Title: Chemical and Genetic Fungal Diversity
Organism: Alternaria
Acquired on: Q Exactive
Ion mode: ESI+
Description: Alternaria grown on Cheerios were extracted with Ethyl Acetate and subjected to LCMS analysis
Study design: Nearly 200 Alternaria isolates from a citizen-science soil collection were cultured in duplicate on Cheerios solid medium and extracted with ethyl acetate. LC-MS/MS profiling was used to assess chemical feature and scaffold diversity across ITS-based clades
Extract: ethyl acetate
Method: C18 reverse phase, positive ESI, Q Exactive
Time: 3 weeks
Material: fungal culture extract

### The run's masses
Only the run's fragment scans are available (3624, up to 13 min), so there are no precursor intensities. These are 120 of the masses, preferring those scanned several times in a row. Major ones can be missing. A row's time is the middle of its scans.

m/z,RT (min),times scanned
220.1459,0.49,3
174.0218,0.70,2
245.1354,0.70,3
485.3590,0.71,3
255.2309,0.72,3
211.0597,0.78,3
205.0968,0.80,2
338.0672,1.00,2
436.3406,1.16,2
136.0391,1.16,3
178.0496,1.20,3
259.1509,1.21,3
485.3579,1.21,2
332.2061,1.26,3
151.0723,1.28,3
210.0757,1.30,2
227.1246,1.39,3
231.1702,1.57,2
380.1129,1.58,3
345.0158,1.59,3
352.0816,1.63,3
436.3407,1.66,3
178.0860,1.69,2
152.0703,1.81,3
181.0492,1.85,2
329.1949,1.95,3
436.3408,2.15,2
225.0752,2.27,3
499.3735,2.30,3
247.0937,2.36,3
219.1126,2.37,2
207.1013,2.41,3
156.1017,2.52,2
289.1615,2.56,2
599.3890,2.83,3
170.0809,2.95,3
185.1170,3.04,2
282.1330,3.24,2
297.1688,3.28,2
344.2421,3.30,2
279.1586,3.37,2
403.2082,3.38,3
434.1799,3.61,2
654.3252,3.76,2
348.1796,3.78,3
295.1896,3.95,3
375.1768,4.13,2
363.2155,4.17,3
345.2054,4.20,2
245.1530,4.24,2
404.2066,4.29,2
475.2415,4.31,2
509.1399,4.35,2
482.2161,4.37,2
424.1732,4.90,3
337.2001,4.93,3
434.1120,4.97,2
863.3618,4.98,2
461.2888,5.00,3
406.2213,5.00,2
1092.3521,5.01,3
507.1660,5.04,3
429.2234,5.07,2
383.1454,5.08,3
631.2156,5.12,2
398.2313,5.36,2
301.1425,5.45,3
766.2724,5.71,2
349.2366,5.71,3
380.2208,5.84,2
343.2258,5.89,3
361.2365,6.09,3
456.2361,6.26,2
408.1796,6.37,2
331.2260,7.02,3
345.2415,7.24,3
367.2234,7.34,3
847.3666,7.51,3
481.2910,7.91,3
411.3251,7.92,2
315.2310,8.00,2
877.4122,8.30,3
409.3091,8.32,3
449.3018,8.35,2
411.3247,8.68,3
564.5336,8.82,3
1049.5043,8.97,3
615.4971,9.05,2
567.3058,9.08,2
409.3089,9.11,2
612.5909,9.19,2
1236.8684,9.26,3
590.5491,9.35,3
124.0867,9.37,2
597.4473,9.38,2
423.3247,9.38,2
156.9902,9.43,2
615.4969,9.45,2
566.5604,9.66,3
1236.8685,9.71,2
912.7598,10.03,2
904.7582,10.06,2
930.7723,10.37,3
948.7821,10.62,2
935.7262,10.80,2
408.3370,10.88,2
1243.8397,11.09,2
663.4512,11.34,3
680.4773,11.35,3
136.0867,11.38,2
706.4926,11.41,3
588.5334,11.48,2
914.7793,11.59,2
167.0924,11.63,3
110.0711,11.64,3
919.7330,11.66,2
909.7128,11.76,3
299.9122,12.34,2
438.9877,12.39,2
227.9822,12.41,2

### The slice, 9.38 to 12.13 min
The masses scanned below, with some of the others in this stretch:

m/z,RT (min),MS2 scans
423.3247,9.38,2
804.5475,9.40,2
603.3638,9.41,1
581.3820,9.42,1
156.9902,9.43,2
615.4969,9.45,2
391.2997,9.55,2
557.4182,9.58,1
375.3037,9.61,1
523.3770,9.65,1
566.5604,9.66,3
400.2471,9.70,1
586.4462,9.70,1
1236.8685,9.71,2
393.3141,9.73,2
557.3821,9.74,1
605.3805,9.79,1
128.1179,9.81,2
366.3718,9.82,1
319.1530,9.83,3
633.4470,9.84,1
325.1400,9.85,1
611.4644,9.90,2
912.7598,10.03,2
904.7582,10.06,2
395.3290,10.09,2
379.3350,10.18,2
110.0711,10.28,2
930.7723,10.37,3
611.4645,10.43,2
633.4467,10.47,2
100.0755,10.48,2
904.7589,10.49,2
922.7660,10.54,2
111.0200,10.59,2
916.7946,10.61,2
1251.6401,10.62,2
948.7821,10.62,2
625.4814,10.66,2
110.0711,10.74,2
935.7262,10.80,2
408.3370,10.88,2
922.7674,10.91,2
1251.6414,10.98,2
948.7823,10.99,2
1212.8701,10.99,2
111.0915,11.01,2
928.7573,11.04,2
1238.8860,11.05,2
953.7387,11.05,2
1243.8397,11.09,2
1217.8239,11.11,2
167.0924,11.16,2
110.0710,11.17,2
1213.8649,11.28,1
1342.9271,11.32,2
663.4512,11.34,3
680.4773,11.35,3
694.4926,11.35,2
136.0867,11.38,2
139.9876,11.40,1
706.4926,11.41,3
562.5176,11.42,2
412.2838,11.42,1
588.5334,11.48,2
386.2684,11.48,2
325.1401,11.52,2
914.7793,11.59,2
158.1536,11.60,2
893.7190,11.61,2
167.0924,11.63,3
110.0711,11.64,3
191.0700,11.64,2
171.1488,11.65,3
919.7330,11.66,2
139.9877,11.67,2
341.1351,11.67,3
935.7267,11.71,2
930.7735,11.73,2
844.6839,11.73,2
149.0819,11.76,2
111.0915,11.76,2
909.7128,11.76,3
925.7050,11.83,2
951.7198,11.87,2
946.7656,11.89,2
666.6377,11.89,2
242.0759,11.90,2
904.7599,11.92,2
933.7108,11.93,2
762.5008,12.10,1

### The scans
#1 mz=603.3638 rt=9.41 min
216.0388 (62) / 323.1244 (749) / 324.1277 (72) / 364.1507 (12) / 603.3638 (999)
Ion C36H52NaO6+, likely [M+Na]+ of C36H52O6; structure open.
Chance of each structure for C36H52O6 [M+Na]+: CCCCCC=CCC=CCCCCCCCC(=O)Oc1cc(OC)c2c(c1C=O)OC(C)(CC(=O)C=C(C)C)CC2: 0.04; CCCCCC=CCC=CCCCCCCCC(=O)Oc1cc(O)cc2c1C(=O)OC(C)CCCC(=O)CCCC=C2 (in silico): 0.04; CCCCCC=CCC=CCCCCCCCC(=O)Oc1cc(O)c2c(c1)C=CCCCC(=O)CCCC(C)OC2=O (in silico): 0.04; not listed: 0.88
Fragment ions: 603.3638: C36H52NaO6+ (precursor); 323.1244: C18H20NaO4+

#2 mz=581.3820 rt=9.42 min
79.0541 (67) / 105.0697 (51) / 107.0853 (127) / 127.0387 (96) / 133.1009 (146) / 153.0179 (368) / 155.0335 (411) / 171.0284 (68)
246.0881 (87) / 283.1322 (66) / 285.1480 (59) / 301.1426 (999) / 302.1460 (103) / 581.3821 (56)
Appears at about the same time as scan 1, and together they fit one molecule, C36H52O6, as [M+Na]+ there and [M+H]+ here. So this ion is probably C36H53O6+.
Fragment ions: 581.3821: C36H53O6+ (precursor); 301.1426: C18H21O4+; 285.1480: C18H21O3+; 283.1322: C18H19O3+; 171.0284: C7H7O5+; 155.0335: C7H7O4+; 153.0179: C7H5O4+; 133.1009: C10H13+; 127.0387: C6H7O3+; 107.0853: C8H11+; 105.0697: C8H9+; 79.0541: C6H7+

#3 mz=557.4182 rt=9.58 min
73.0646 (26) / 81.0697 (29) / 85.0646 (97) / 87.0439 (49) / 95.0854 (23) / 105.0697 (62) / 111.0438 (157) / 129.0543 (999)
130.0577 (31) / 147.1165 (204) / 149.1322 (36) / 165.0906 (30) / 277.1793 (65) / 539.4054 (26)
Ion formula probably C35H57O5+.
Fragment ions: 277.1793: C17H25O3+; 147.1165: C11H15+; 129.0543: C6H9O3+; 111.0438: C6H7O2+; 105.0697: C8H9+; 87.0439: C4H7O2+; 85.0646: C5H9O+

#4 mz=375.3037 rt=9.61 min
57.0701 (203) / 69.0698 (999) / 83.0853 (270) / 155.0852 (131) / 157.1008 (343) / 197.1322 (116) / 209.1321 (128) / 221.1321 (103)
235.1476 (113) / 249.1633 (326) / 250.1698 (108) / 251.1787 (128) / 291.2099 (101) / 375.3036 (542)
Ion formula C28H39+; adduct and structure open.
Fragment ions: 375.3036: C28H39+ (precursor); 291.2099: C22H27+ (C6H12 lost); 251.1787: C19H23+ (C9H16 lost); 249.1633: C19H21+ (C9H18 lost); 235.1476: C18H19+ (C10H20 lost); 221.1321: C17H17+ (C11H22 lost); 209.1321: C16H17+ (C12H22 lost); 197.1322: C15H17+ (C13H22 lost); 157.1008: C12H13+; 155.0852: C12H11+; 83.0853: C6H11+; 69.0698: C5H9+; 57.0701: C4H9+

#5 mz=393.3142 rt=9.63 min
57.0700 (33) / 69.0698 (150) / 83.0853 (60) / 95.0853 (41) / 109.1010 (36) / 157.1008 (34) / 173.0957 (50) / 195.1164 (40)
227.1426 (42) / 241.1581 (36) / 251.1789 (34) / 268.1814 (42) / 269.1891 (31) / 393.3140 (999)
Ion formula C28H41O+; adduct and structure open.
Fragment ions: 393.3140: C28H41O+ (precursor); 269.1891: C19H25O+ (C9H16 lost); 268.1814: C19H24O+•; 251.1789: C19H23+ (C9H18O lost); 241.1581: C17H21O+ (C11H20 lost); 227.1426: C16H19O+ (C12H22 lost); 195.1164: C15H15+ (C13H26O lost); 173.0957: C12H13O+; 157.1008: C12H13+; 109.1010: C8H13+; 95.0853: C7H11+; 83.0853: C6H11+; 69.0698: C5H9+; 57.0700: C4H9+

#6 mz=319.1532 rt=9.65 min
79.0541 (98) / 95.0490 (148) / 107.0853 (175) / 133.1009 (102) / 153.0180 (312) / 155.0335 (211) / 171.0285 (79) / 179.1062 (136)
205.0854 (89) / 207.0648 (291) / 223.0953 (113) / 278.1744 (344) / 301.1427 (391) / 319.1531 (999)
Ion C18H23O5+, likely [M+H]+ of C18H22O5; structure open.
Fragment ions: 319.1531: C18H23O5+ (precursor); 301.1427: C18H21O4+ (H2O lost); 223.0953: C12H15O4+ (C6H8O lost); 207.0648: C11H11O4+ (C7H12O lost); 205.0854: C12H13O3+ (C6H10O2 lost); 179.1062: C11H15O2+ (C7H8O3 lost); 171.0285: C7H7O5+ (C11H16 lost); 155.0335: C7H7O4+ (C11H16O lost); 153.0180: C7H5O4+ (C11H18O lost); 133.1009: C10H13+ (C8H10O5 lost); 107.0853: C8H11+; 95.0490: C6H7O+; 79.0541: C6H7+

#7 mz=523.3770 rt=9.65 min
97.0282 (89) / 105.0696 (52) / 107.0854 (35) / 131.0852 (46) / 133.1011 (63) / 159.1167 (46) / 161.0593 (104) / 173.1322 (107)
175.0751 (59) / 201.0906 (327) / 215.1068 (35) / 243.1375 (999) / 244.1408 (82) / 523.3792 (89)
Ion formula probably C34H51O4+.
Fragment ions: 523.3792: C34H51O4+ (precursor); 243.1375: C16H19O2+; 201.0906: C13H13O2+; 175.0751: C11H11O2+; 173.1322: C13H17+; 161.0593: C10H9O2+; 159.1167: C12H15+; 133.1011: C10H13+; 131.0852: C10H11+; 105.0696: C8H9+; 97.0282: C5H5O2+

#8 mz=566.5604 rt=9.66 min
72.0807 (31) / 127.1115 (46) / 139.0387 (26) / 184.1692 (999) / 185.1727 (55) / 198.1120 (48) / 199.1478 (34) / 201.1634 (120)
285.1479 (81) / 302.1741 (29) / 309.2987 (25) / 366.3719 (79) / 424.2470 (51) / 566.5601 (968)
Ion C35H72N3O2+, likely [M+H]+ of C35H71N3O2; structure open. Likely class: Fatty Acyls.
Fragment ions: 566.5601: C35H72N3O2+ (precursor); 366.3719: C24H48NO+; 201.1634: C15H21+; 184.1692: C11H22NO+; 127.1115: C8H15O+

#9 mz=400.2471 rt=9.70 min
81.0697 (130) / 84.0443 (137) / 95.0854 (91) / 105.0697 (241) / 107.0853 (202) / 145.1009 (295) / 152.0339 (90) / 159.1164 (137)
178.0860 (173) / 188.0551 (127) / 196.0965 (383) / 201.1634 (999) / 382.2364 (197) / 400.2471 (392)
Altersetin, C24H33NO4, [M+H]+, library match (level 2). SMILES C1(O)=NC(C(C)O)C(=O)C1=C(O)C1(C)C(C=CC=CC)C=CC2CC(C)CCC21 Could also be CC=CC=CC1C=CC2CC(C)CCC2C1(C)C(=O)c1c(O)[nH]c(C(C)O)c1O.
Fragment ions: 400.2471: C24H34NO4+ (precursor); 382.2364: C24H32NO3+ (H2O lost); 201.1634: C15H21+ (C9H13NO4 lost); 196.0965: C10H14NO3+; 178.0860: C10H12NO2+; 159.1164: C12H15+; 152.0339: C7H6NO3+; 145.1009: C11H13+; 107.0853: C8H11+; 105.0697: C8H9+; 95.0854: C7H11+; 84.0443: C4H6NO+; 81.0697: C6H9+

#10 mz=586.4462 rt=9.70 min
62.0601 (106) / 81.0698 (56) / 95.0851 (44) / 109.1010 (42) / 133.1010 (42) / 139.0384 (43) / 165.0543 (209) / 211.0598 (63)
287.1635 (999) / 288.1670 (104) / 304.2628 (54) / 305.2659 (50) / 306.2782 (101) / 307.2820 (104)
Ion formula probably C36H60NO5+.
Fragment ions: 306.2782: C20H36NO+; 304.2628: C20H34NO+; 287.1635: C18H23O3+; 211.0598: C10H11O5+; 165.0543: C9H9O3+; 139.0384: C7H7O3+; 133.1010: C10H13+; 109.1010: C8H13+; 95.0851: C7H11+; 81.0698: C6H9+

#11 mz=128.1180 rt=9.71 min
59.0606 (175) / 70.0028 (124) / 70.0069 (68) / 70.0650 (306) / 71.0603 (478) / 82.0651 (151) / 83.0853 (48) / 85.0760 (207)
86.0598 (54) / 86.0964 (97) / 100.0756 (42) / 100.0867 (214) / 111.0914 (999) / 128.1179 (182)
Ion C6H14N3+, likely [M+H]+ of C6H13N3; structure open.
Fragment ions: 128.1179: C6H14N3+ (precursor); 111.0914: C6H11N2+ (NH3 lost); 100.0867: C4H10N3+ (C2H4 lost); 86.0964: C5H12N+ (CH2N2 lost); 85.0760: C4H9N2+ (C2H5N lost); 82.0651: C5H8N+ (CH6N2 lost); 71.0603: C3H7N2+ (C3H7N lost); 70.0650: C4H8N+ (C2H6N2 lost); 59.0606: C2H7N2+ (C4H7N lost)

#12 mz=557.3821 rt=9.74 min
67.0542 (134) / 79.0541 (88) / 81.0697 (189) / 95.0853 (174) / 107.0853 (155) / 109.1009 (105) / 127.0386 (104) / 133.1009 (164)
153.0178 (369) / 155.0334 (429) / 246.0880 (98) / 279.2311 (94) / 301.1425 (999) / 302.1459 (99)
Ion formula C34H53O6+; adduct and structure open.
Fragment ions: 301.1425: C18H21O4+; 279.2311: C18H31O2+; 155.0334: C7H7O4+; 153.0178: C7H5O4+; 133.1009: C10H13+; 127.0386: C6H7O3+; 109.1009: C8H13+; 107.0853: C8H11+; 95.0853: C7H11+; 81.0697: C6H9+; 79.0541: C6H7+; 67.0542: C5H7+

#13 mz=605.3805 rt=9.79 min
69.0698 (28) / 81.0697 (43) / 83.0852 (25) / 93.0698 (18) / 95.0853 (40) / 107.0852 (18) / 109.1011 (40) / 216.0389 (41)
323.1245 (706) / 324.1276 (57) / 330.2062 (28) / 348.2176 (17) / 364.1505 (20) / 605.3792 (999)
Ion C36H54NaO6+, likely [M+Na]+ of C36H54O6; structure open.
Chance of each structure for C36H54O6 [M+Na]+: CCCCCCCCC=CCCCCCCCC(=O)OC1C=CCC(C)OC(=O)c2c(O)cc(O)cc2C=CCCC1 (in silico): 0.09; CCCCCCCCC=CCCCCCCCC(=O)OC(C)CC=CCCCCc1cc2cc(O)cc(O)c2c(=O)o1 (in silico): 0.03; not listed: 0.88
Fragment ions: 605.3792: C36H54NaO6+ (precursor); 323.1245: C18H20NaO4+; 109.1011: C8H13+; 95.0853: C7H11+; 81.0697: C6H9+

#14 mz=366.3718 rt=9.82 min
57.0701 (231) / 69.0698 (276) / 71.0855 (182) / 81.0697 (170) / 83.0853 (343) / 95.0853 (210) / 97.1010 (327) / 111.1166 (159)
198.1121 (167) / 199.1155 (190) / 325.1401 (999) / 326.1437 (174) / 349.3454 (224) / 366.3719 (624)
Ion formula C24H48NO+; adduct and structure open. Likely class: Fatty Acyls.
Fragment ions: 366.3719: C24H48NO+ (precursor); 349.3454: C24H45O+ (NH3 lost); 111.1166: C8H15+; 97.1010: C7H13+; 95.0853: C7H11+; 83.0853: C6H11+; 81.0697: C6H9+; 71.0855: C5H11+; 69.0698: C5H9+; 57.0701: C4H9+

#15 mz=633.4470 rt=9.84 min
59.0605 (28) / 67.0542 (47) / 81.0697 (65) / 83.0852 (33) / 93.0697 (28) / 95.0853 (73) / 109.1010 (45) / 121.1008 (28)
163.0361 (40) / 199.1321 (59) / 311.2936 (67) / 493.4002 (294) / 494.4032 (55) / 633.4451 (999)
Ion formula probably C39H62NaO5+. A better scan would help confirm this.
Fragment ions: 633.4451: C39H62NaO5+ (precursor); 493.4002: C32H54NaO2+ (C7H8O3 lost); 311.2936: C20H39O2+; 199.1321: C11H19O3+; 163.0361: C7H8NaO3+; 121.1008: C9H13+; 109.1010: C8H13+; 95.0853: C7H11+; 93.0697: C7H9+; 83.0852: C6H11+; 81.0697: C6H9+; 67.0542: C5H7+

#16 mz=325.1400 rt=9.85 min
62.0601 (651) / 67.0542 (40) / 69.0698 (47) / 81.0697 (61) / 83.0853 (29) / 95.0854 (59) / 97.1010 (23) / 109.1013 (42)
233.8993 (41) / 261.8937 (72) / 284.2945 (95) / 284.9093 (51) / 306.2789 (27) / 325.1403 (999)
Ion formula C18H22NaO4+; adduct and structure open. Another ion of the same compound would help confirm this.

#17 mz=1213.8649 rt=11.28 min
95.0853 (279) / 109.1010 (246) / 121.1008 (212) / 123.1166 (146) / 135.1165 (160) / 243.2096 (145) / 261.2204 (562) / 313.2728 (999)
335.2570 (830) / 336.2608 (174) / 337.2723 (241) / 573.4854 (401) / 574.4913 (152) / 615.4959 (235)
By mass alone: 135.1165 C10H15+, 123.1166 C9H15+, 121.1008 C9H13+, 109.1010 C8H13+, 95.0853 C7H11+.

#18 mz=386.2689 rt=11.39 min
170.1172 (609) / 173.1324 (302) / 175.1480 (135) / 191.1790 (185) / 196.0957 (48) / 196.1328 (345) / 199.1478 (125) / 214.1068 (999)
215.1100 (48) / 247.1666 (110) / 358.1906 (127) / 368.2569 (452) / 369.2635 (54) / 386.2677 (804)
Ion C24H36NO3+, likely [M+H]+ of C24H35NO3; structure open.
Fragment ions: 386.2677: C24H36NO3+ (precursor); 368.2569: C24H34NO2+ (H2O lost); 199.1478: C15H19+ (C9H17NO3 lost); 196.1328: C11H18NO2+ (C13H18O lost); 196.0957: C10H14NO3+ (C14H22 lost); 191.1790: C14H23+ (C10H13NO3 lost); 175.1480: C13H19+; 173.1324: C13H17+; 170.1172: C9H16NO2+

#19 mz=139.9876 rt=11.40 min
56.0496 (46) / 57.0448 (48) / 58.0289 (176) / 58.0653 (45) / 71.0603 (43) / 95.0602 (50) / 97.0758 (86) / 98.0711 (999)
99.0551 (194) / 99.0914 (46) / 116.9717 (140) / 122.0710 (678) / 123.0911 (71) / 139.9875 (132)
No confident match or formula.

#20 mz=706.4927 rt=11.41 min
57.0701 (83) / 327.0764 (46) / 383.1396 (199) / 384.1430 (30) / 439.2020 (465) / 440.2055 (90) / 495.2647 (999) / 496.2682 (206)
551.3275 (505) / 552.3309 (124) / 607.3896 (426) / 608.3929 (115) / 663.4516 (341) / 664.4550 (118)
By mass alone: 57.0701 C4H9+. Formula candidates: C46H64N3O3+ 0.33.

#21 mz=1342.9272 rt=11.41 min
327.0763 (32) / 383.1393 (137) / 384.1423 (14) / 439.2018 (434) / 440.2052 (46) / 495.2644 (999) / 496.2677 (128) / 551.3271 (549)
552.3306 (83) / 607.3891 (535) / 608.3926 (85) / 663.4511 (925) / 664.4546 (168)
Ion formula probably C84H130NO8P2+. Another ion of the same compound would help confirm this. Much of the strong signal is not assigned to this ion.

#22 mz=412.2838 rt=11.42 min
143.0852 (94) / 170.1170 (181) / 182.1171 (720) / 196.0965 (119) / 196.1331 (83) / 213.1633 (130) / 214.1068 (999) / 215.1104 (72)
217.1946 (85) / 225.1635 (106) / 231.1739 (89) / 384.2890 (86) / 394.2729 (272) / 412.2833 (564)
Ion formula C26H38NO3+; adduct and structure open. Likely class: Prenol lipids.
Fragment ions: 412.2833: C26H38NO3+ (precursor); 394.2729: C26H36NO2+ (H2O lost); 384.2890: C25H38NO2+ (CO lost); 231.1739: C16H23O+ (C10H15NO2 lost); 225.1635: C17H21+ (C9H17NO3 lost); 217.1946: C16H25+ (C10H13NO3 lost); 213.1633: C16H21+ (C10H17NO3 lost); 196.1331: C11H18NO2+; 196.0965: C10H14NO3+; 182.1171: C10H16NO2+; 170.1170: C9H16NO2+; 143.0852: C11H11+

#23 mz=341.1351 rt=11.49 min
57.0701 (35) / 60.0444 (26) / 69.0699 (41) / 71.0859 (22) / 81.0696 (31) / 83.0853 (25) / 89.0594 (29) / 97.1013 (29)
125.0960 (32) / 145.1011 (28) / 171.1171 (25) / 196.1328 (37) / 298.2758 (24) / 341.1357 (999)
Ion formula probably C18H22NaO5+.
Fragment ions: 341.1357: C18H22NaO5+ (precursor); 171.1171: C13H15+ (C5H7NaO5 lost); 145.1011: C11H13+ (C7H9NaO5 lost); 125.0960: C8H13O+; 97.1013: C7H13+; 83.0853: C6H11+; 81.0696: C6H9+; 71.0859: C5H11+; 69.0699: C5H9+; 57.0701: C4H9+

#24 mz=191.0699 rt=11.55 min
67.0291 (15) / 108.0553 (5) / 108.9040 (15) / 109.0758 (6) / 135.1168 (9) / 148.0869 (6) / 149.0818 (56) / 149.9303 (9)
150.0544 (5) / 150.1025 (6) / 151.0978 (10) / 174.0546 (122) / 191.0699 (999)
Ion formula probably C11H11O3+. Another ion of the same compound would help confirm this.

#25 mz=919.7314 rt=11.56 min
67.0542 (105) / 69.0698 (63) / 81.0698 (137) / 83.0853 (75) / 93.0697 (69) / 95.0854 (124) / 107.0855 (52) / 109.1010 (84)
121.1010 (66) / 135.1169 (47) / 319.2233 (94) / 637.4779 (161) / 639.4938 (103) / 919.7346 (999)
Ion C57H100NaO7+, likely [M+Na]+ of C57H100O7; structure open.
Fragment ions: 919.7346: C57H100NaO7+ (precursor); 639.4938: C39H68NaO5+; 637.4779: C39H66NaO5+; 319.2233: C18H32NaO3+; 135.1169: C10H15+; 121.1010: C9H13+; 109.1010: C8H13+; 107.0855: C8H11+; 95.0854: C7H11+; 93.0697: C7H9+; 83.0853: C6H11+; 81.0698: C6H9+; 69.0698: C5H9+; 67.0542: C5H7+

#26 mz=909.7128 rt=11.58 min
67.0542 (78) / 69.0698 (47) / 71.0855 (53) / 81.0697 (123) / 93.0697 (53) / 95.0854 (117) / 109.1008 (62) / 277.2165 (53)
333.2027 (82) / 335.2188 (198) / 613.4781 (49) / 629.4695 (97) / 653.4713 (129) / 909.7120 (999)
Ion formula probably C55H98NaO8+.
Fragment ions: 909.7120: C55H98NaO8+ (precursor); 613.4781: C37H66NaO5+; 335.2188: C18H32NaO4+; 333.2027: C18H30NaO4+; 277.2165: C18H29O2+; 109.1008: C8H13+; 95.0854: C7H11+; 93.0697: C7H9+; 81.0697: C6H9+; 71.0855: C5H11+; 69.0698: C5H9+; 67.0542: C5H7+

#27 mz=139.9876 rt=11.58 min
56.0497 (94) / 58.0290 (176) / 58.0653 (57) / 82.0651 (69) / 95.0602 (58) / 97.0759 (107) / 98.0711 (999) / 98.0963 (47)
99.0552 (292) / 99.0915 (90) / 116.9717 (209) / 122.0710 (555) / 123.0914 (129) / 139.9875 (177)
Unknown.

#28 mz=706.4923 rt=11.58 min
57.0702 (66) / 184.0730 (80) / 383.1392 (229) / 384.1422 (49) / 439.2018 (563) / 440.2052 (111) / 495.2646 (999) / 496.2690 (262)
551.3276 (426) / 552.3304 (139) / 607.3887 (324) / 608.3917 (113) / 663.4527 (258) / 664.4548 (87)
By mass alone: 57.0702 C4H9+. Formula candidates: C46H64N3O3+ 0.19.

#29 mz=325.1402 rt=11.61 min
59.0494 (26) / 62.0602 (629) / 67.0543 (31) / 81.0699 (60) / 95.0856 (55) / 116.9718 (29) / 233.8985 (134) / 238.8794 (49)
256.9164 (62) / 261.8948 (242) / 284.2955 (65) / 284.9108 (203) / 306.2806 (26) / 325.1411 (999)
By mass alone: 95.0856 C7H11+, 81.0699 C6H9+, 62.0602 C2H8NO+.

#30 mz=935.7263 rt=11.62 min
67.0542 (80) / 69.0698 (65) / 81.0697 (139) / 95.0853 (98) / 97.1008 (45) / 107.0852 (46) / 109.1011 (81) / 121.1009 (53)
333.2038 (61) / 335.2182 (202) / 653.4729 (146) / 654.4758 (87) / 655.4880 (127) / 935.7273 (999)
Ion formula probably C57H100NaO8+.
Fragment ions: 935.7273: C57H100NaO8+ (precursor); 655.4880: C39H68NaO6+; 653.4729: C39H66NaO6+; 335.2182: C18H32NaO4+; 333.2038: C18H30NaO4+; 121.1009: C9H13+; 109.1011: C8H13+; 107.0852: C8H11+; 97.1008: C7H13+; 95.0853: C7H11+; 81.0697: C6H9+; 69.0698: C5H9+; 67.0542: C5H7+

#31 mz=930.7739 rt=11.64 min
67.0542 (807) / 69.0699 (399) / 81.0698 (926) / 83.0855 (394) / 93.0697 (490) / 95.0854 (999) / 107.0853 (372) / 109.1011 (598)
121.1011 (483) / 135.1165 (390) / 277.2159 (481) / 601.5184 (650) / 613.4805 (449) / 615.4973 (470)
Ion C57H104NO8+, likely [M+NH4]+ of C57H100O8; structure open.
Fragment ions: 615.4973: C39H67O5+; 613.4805: C39H65O5+; 601.5184: C39H69O4+; 277.2159: C18H29O2+; 135.1165: C10H15+; 121.1011: C9H13+; 109.1011: C8H13+; 107.0853: C8H11+; 95.0854: C7H11+; 93.0697: C7H9+; 83.0855: C6H11+; 81.0698: C6H9+; 69.0699: C5H9+; 67.0542: C5H7+

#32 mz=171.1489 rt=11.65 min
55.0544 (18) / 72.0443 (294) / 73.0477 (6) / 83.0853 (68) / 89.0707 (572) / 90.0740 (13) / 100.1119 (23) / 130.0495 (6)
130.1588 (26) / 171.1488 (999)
Tentatively 3-Cyclohexyl-1,1-dimethylurea, CN(C)C(=O)NC1CCCCC1 (C9H18N2O, [M+H]+).
Chance of each structure for C9H18N2O [M+H]+: 3-Cyclohexyl-1,1-dimethylurea, CN(C)C(=O)NC1CCCCC1: 0.53; not listed: 0.47
Fragment ions: 171.1488: C9H19N2O+ (precursor); 100.1119: C6H14N+ (C3H5NO lost); 89.0707: C3H9N2O+ (C6H10 lost); 83.0853: C6H11+ (C3H8N2O lost); 72.0443: C3H6NO+ (C6H13N lost)

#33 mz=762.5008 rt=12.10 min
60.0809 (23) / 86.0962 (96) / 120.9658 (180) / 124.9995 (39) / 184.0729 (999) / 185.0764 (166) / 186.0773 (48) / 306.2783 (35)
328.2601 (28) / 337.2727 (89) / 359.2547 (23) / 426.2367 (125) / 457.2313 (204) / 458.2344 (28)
Ion formula C41H74NNaO8P+; adduct and structure open. Likely class: Glycerophospholipids.
Fragment ions: 457.2313: C21H39NaO7P+; 426.2367: C20H38NNaO5P+; 337.2727: C21H37O3+; 86.0962: C5H12N+

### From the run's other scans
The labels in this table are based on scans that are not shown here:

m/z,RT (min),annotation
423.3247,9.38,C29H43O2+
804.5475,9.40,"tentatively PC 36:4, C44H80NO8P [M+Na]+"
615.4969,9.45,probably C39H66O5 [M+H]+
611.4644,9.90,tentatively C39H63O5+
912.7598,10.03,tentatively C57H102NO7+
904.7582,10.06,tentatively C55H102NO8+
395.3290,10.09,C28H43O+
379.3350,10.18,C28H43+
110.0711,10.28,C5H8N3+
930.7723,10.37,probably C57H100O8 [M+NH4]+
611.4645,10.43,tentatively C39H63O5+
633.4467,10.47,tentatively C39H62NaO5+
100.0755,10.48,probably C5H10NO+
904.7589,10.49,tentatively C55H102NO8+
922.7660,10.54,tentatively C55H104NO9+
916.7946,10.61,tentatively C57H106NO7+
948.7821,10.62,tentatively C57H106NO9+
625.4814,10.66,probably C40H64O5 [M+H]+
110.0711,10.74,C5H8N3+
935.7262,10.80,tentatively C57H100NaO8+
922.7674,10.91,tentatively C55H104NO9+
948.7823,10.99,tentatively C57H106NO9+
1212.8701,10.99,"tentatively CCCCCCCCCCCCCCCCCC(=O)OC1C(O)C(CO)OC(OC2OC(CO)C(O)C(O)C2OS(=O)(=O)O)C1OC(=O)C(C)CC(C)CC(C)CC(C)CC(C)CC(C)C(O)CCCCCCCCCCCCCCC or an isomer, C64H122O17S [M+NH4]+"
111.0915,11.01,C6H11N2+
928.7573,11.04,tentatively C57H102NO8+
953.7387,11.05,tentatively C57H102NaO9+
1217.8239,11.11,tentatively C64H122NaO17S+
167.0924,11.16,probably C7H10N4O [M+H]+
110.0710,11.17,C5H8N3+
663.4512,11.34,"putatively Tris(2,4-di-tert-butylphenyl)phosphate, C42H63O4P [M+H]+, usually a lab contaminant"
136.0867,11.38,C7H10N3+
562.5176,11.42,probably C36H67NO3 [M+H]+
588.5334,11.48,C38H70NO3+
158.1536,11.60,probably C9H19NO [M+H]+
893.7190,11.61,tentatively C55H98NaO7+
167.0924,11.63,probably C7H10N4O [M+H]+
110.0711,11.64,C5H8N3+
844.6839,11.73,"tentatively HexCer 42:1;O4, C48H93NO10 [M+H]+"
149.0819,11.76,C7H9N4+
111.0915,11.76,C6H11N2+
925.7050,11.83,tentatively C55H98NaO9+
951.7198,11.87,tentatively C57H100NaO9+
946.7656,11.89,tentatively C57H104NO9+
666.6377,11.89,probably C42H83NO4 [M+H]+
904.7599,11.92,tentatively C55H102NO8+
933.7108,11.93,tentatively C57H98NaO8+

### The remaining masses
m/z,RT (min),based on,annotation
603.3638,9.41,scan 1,probably C36H52O6 [M+Na]+
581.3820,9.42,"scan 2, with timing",probably [M+H]+ of the molecule that gives 603.3638 (C36H52O6)
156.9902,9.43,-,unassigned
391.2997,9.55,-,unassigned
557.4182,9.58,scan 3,tentatively C35H57O5+
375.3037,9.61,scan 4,C28H39+
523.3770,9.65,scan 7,tentatively C34H51O4+
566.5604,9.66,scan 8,probably C35H71N3O2 [M+H]+
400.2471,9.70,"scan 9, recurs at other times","putatively Altersetin or an isomer, C24H33NO4 [M+H]+ (perhaps background, or a peak's tail)"
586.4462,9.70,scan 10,tentatively C36H60NO5+
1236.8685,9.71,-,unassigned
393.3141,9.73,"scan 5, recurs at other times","C28H41O+ (perhaps background, or a peak's tail)"
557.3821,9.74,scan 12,C34H53O6+
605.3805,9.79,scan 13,probably C36H54O6 [M+Na]+
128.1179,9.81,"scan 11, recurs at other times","probably C6H13N3 [M+H]+ (perhaps background, or a peak's tail)"
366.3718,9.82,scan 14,C24H48NO+
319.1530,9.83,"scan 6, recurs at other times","probably C18H22O5 [M+H]+ (perhaps background, or a peak's tail)"
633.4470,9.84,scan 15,tentatively C39H62NaO5+
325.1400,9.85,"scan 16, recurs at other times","probably C18H22NaO4+ (perhaps background, or a peak's tail)"
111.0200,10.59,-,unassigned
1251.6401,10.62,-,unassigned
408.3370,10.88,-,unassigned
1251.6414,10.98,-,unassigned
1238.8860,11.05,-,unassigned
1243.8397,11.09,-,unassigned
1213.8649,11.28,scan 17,unassigned
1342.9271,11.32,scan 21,tentatively C84H130NO8P2+ (the spectrum may be mixed)
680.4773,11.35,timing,"probably [M+NH4]+ of the molecule that gives 663.4512 (putatively Tris(2,4-di-tert-butylphenyl)phosphate), usually a lab contaminant"
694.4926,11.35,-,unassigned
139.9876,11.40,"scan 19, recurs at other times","unassigned (perhaps background, or a peak's tail)"
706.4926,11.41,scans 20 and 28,unassigned
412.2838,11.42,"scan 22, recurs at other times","C26H38NO3+ (perhaps background, or a peak's tail)"
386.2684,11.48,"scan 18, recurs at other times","probably C24H35NO3 [M+H]+ (perhaps background, or a peak's tail)"
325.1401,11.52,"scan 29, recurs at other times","unassigned (perhaps background, or a peak's tail)"
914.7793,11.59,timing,probably [M+NH4]+ of the molecule that gives 919.7330 (C57H100O7)
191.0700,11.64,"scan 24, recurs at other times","tentatively C11H11O3+ (perhaps background, or a peak's tail)"
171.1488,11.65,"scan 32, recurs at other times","tentatively 3-Cyclohexyl-1,1-dimethylurea, C9H18N2O [M+H]+ (perhaps background, or a peak's tail)"
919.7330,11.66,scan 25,probably C57H100O7 [M+Na]+
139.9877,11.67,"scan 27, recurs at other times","unassigned (perhaps background, or a peak's tail)"
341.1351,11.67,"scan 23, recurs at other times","tentatively C18H22NaO5+ (perhaps background, or a peak's tail)"
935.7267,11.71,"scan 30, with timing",probably [M+Na]+ of the molecule that gives 930.7735 (C57H100O8)
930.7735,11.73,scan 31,probably C57H100O8 [M+NH4]+
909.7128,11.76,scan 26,tentatively C55H98NaO8+
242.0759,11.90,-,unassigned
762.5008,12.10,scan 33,C41H74NNaO8P+

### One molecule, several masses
- At 9.41 min, 2 masses probably come from one molecule, C36H52O6: 603.3638 [M+Na]+ and 581.3820 [M+H]+.
- At 11.34 min, 2 masses probably come from one molecule, putatively Tris(2,4-di-tert-butylphenyl)phosphate (C42H63O4P), usually a lab contaminant: 663.4512 [M+H]+ and 680.4773 [M+NH4]+.
- At 11.66 min, 2 masses probably come from one molecule, C57H100O7: 919.7330 [M+Na]+ and 914.7793 [M+NH4]+.
- At 11.73 min, 2 masses probably come from one molecule, C57H100O8: 930.7735 [M+NH4]+ and 935.7267 [M+Na]+.